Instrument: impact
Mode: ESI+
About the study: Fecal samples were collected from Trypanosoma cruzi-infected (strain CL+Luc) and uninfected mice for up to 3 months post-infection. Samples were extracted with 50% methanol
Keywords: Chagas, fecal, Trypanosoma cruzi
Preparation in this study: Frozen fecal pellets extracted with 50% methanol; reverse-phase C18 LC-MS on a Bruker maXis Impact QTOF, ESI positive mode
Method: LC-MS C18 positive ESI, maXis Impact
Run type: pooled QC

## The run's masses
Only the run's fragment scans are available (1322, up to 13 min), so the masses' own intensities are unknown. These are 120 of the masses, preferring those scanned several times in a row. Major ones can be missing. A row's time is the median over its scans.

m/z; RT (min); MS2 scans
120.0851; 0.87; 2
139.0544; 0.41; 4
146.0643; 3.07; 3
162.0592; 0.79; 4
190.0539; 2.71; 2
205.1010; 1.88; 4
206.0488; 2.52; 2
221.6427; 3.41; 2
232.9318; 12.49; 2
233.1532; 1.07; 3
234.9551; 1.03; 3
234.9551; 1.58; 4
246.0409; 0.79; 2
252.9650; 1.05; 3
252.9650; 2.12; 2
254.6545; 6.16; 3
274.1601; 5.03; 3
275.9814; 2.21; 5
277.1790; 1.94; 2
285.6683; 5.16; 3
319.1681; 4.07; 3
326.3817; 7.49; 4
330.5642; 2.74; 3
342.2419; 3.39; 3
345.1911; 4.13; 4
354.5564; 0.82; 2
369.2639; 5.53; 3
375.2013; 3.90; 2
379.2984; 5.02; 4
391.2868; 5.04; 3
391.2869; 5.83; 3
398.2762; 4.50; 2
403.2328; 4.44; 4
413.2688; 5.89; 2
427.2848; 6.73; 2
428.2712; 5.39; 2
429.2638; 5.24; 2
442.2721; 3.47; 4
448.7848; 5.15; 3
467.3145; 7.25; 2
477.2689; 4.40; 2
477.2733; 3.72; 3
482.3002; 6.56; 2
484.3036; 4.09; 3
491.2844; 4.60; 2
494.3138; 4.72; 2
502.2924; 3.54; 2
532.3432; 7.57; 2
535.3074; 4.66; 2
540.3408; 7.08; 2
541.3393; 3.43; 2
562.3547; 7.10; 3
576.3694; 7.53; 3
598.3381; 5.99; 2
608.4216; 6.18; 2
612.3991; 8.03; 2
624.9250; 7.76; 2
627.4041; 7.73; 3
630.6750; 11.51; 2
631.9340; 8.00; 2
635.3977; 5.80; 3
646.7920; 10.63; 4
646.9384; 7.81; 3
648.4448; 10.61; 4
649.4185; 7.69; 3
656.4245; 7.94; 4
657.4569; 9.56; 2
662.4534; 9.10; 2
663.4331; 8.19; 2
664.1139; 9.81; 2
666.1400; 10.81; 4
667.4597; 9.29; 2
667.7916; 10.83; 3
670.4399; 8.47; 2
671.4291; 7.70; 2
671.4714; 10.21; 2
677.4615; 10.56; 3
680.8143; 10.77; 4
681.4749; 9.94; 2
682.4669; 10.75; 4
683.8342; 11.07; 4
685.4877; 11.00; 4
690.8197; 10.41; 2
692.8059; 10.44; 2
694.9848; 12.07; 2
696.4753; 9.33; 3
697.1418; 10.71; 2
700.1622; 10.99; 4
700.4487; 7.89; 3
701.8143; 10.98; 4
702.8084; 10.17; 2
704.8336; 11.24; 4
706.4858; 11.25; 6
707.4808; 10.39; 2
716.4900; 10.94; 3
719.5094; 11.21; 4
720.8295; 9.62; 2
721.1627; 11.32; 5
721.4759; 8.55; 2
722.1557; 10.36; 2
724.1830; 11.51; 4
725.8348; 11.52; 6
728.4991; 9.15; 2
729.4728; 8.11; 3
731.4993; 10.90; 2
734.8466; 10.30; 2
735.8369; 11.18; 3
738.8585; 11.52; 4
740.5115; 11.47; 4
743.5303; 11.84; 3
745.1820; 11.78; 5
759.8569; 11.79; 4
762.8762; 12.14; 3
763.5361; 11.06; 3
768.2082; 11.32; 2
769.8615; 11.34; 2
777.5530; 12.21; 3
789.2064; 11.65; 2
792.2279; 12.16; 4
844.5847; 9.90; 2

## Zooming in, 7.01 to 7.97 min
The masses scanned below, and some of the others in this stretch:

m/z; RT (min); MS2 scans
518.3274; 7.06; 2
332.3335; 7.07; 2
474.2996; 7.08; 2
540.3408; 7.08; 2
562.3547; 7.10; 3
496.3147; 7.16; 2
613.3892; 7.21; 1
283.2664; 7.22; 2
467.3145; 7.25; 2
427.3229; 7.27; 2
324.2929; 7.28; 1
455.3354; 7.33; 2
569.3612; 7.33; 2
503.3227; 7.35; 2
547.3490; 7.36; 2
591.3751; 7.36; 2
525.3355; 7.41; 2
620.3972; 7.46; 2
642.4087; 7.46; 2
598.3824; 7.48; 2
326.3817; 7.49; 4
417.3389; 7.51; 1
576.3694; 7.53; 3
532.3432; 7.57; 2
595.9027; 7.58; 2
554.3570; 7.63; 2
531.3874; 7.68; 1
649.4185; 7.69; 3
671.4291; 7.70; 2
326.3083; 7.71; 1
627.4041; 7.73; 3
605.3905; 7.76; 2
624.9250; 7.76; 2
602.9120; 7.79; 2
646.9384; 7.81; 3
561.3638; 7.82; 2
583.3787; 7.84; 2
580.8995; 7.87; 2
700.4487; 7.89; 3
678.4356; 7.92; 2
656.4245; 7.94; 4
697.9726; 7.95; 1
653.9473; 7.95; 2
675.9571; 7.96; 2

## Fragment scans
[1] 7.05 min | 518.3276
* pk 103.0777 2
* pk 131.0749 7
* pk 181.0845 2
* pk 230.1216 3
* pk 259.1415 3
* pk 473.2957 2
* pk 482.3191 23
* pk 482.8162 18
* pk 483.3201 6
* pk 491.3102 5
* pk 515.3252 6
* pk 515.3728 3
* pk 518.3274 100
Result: Ion formula probably C26H49NO7P+. This scan alone may not settle the call.

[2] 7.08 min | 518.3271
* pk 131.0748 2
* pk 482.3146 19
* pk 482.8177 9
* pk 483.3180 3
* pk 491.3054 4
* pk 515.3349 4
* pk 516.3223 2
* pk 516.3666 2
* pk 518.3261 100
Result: Ion formula probably C26H49NO7P+. This scan alone may not settle the call.

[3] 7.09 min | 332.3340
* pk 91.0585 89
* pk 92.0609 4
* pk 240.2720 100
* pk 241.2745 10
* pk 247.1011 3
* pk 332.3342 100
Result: [M]+ of C23H42N; probably Benzyl-dimethyl-tetradecylammonium, CCCCCCCCCCCCCC[N+](C)(C)Cc1ccccc1 or a near isomer. This scan alone may not settle the call.
Peaks:
m/z 240.2720 C16H34N+ (C7H8 lost)
m/z 332.3342 C23H42N+ precursor

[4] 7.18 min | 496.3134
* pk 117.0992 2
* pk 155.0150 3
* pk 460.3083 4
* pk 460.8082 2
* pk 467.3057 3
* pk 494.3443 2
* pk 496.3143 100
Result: Ion formula probably C24H48O8P+. The selected precursor is its M+1 isotope peak.

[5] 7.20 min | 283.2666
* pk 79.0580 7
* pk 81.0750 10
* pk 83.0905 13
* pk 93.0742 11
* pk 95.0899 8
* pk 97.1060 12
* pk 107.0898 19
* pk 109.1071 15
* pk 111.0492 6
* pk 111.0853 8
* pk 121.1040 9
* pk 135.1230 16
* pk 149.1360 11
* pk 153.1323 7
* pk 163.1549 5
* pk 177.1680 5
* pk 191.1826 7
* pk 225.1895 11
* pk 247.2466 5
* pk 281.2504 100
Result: Ion formula probably C18H35O2+. Some main peaks are unassigned, so the spectrum may be mixed.

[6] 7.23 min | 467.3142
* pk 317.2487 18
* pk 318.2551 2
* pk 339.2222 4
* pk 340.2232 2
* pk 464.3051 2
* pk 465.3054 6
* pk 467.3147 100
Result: Ion formula probably C28H44NaO4+. This scan alone may not settle the call.

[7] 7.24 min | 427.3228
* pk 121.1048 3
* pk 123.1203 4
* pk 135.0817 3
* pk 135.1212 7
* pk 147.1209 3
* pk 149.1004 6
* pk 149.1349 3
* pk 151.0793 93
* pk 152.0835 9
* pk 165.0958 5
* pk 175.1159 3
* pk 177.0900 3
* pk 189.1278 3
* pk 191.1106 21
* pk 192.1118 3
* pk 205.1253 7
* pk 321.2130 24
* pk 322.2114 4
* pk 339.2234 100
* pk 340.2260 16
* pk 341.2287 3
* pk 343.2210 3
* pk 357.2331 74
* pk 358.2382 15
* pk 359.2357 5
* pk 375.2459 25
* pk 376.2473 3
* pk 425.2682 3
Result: Ion formula probably C28H43O3+. Some main peaks are unassigned, so the spectrum may be mixed.

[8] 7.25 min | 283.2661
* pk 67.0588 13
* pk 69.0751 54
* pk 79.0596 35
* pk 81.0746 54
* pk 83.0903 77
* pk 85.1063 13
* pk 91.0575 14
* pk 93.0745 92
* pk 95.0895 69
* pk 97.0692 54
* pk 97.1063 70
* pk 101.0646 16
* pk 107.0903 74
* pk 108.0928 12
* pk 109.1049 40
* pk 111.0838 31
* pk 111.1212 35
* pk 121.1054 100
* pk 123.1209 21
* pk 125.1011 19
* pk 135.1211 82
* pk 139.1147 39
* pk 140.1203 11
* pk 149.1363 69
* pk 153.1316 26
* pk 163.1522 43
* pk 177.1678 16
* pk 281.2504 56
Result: The ion is C18H35O2+. This scan alone may not settle the call. Some main peaks are unassigned, so the spectrum may be mixed.

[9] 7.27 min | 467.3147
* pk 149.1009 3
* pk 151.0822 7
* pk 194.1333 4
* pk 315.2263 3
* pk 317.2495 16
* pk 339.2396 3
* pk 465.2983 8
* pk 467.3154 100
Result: Ion formula probably C28H44NaO4+. This scan alone may not settle the call.

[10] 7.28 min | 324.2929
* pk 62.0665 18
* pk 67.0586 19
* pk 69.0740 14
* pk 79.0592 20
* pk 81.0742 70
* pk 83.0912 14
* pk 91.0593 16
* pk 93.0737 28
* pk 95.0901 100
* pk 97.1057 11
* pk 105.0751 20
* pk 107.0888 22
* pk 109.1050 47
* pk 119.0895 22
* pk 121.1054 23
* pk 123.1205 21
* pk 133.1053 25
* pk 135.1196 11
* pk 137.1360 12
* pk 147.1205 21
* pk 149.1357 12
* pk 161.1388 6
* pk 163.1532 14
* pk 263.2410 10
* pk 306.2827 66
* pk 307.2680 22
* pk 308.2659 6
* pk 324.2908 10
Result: Ion formula probably C20H38NO2+. This scan alone may not settle the call. Some main peaks are unassigned, so the spectrum may be mixed.

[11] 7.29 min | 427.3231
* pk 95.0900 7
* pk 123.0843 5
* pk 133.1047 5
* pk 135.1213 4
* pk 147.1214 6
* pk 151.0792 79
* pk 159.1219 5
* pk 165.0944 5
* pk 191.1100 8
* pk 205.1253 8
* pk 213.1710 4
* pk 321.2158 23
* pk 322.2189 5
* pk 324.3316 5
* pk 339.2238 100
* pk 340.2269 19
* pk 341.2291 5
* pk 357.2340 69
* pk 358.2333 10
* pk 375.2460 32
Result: Ion formula probably C28H43O3+. Some main peaks are unassigned, so the spectrum may be mixed.

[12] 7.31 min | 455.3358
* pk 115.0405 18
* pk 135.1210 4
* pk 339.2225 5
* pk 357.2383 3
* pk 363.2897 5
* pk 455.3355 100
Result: Ion formula probably C24H48NaO6+.
Peaks:
m/z 115.0405 C5H7O3+
m/z 455.3355 C24H48NaO6+ precursor

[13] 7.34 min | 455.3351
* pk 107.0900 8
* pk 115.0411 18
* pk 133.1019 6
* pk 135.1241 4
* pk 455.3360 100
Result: Ion formula probably C24H48NaO6+. This scan alone may not settle the call.
Peaks:
m/z 115.0411 C5H7O3+
m/z 133.1019 C10H13+
m/z 455.3360 C24H48NaO6+ precursor

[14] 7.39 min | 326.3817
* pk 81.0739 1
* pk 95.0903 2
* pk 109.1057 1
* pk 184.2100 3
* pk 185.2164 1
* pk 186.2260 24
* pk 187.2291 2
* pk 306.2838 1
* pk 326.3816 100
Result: Ion formula probably C22H48N+. This scan alone may not settle the call.

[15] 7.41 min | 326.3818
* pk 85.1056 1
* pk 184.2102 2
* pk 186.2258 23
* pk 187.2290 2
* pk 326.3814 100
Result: Ion formula probably C22H48N+. This scan alone may not settle the call.

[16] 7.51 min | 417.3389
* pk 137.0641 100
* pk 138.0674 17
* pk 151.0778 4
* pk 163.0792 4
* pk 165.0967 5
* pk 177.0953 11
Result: The ion is C27H45O3+. This scan alone may not settle the call. Some main peaks are unassigned, so the spectrum may be mixed.

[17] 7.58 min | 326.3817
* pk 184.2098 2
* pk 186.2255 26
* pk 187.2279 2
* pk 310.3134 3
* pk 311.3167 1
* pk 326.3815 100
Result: Ion formula probably C22H48N+.

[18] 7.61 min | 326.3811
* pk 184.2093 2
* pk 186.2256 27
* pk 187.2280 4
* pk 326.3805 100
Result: The ion is C22H48N+. This scan alone may not settle the call.

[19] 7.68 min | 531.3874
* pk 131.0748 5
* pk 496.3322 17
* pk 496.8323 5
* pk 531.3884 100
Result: Ion formula probably C27H56NaO8+. Another ion of the same compound would help confirm this.

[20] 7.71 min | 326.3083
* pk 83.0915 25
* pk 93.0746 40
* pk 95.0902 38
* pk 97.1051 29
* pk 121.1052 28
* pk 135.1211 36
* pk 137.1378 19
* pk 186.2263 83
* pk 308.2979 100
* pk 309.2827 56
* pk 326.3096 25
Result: Ion formula probably C20H40NO2+.

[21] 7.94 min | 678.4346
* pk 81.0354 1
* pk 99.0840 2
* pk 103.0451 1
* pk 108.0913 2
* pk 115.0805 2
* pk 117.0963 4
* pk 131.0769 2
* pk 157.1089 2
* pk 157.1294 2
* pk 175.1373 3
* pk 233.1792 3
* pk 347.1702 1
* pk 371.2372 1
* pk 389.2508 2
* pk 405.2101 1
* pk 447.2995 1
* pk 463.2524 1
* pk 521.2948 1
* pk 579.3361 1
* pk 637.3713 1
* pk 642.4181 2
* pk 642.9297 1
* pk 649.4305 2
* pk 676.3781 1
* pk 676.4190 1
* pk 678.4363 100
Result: Precursor loses 2 H2O to 642.4181.

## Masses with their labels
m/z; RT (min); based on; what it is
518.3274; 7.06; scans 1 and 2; tentatively C26H49NO7P+, in a PEG-type series, so probably a contaminant
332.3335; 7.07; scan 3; likely Benzyl-dimethyl-tetradecylammonium or an isomer, C23H42N [M]+, usually a lab contaminant
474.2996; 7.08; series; likely a PEG-type polymer or detergent, in a series 44.026 Da apart in neutral mass
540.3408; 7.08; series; likely a PEG-type polymer or detergent, in a series 44.026 Da apart in neutral mass
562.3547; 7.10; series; likely a PEG-type polymer or detergent, in a series 44.026 Da apart in neutral mass
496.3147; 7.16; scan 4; perhaps an isotope peak of C24H48O8P+, in a PEG-type series, so probably a contaminant
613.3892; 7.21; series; likely a PEG-type polymer or detergent, in a series 44.026 Da apart in neutral mass
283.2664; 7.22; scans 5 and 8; tentatively C18H35O2+ (the spectrum may be mixed)
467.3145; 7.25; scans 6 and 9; tentatively C28H44NaO4+
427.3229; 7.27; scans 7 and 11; tentatively C28H43O3+ (the spectrum may be mixed)
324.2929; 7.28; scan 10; tentatively C20H38NO2+ (the spectrum may be mixed)
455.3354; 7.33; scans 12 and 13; tentatively C24H48NaO6+
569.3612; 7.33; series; likely a PEG-type polymer or detergent, in a series 44.026 Da apart in neutral mass
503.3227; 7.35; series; likely a PEG-type polymer or detergent, in a series 44.026 Da apart in neutral mass
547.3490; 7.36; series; likely a PEG-type polymer or detergent, in a series 44.026 Da apart in neutral mass
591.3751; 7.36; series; likely a PEG-type polymer or detergent, in a series 44.026 Da apart in neutral mass
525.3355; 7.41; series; likely a PEG-type polymer or detergent, in a series 44.026 Da apart in neutral mass
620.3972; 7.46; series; likely a PEG-type polymer or detergent, in a series 44.026 Da apart in neutral mass
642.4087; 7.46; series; likely a PEG-type polymer or detergent, in a series 44.026 Da apart in neutral mass
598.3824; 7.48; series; likely a PEG-type polymer or detergent, in a series 44.026 Da apart in neutral mass
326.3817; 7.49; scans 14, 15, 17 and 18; tentatively C22H48N+
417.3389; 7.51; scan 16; probably C27H45O3+ (the spectrum may be mixed)
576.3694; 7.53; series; likely a PEG-type polymer or detergent, in a series 44.026 Da apart in neutral mass
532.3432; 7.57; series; likely a PEG-type polymer or detergent, in a series 44.026 Da apart in neutral mass
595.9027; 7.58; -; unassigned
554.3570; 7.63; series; likely a PEG-type polymer or detergent, in a series 44.026 Da apart in neutral mass
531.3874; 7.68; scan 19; tentatively C27H56NaO8+
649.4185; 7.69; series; likely a PEG-type polymer or detergent, in a series 44.026 Da apart in neutral mass
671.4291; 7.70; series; likely a PEG-type polymer or detergent, in a series 44.026 Da apart in neutral mass
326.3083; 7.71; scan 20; tentatively C20H40NO2+
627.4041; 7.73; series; likely a PEG-type polymer or detergent, in a series 44.026 Da apart in neutral mass
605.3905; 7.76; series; likely a PEG-type polymer or detergent, in a series 44.026 Da apart in neutral mass
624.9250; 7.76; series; likely a PEG-type polymer or detergent, in a series 44.026 Da apart in neutral mass
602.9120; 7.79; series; likely a PEG-type polymer or detergent, in a series 44.026 Da apart in neutral mass
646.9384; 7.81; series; likely a PEG-type polymer or detergent, in a series 44.026 Da apart in neutral mass
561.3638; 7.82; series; likely a PEG-type polymer or detergent, in a series 44.026 Da apart in neutral mass
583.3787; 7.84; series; likely a PEG-type polymer or detergent, in a series 44.026 Da apart in neutral mass
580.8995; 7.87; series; likely a PEG-type polymer or detergent, in a series 44.026 Da apart in neutral mass
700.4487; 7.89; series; likely a PEG-type polymer or detergent, in a series 44.026 Da apart in neutral mass
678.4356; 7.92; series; likely a PEG-type polymer or detergent, in a series 44.026 Da apart in neutral mass
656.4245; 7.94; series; likely a PEG-type polymer or detergent, in a series 44.026 Da apart in neutral mass
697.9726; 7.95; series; likely a PEG-type polymer or detergent, in a series 44.026 Da apart in neutral mass
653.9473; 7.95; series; likely a PEG-type polymer or detergent, in a series 44.026 Da apart in neutral mass
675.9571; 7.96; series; likely a PEG-type polymer or detergent, in a series 44.026 Da apart in neutral mass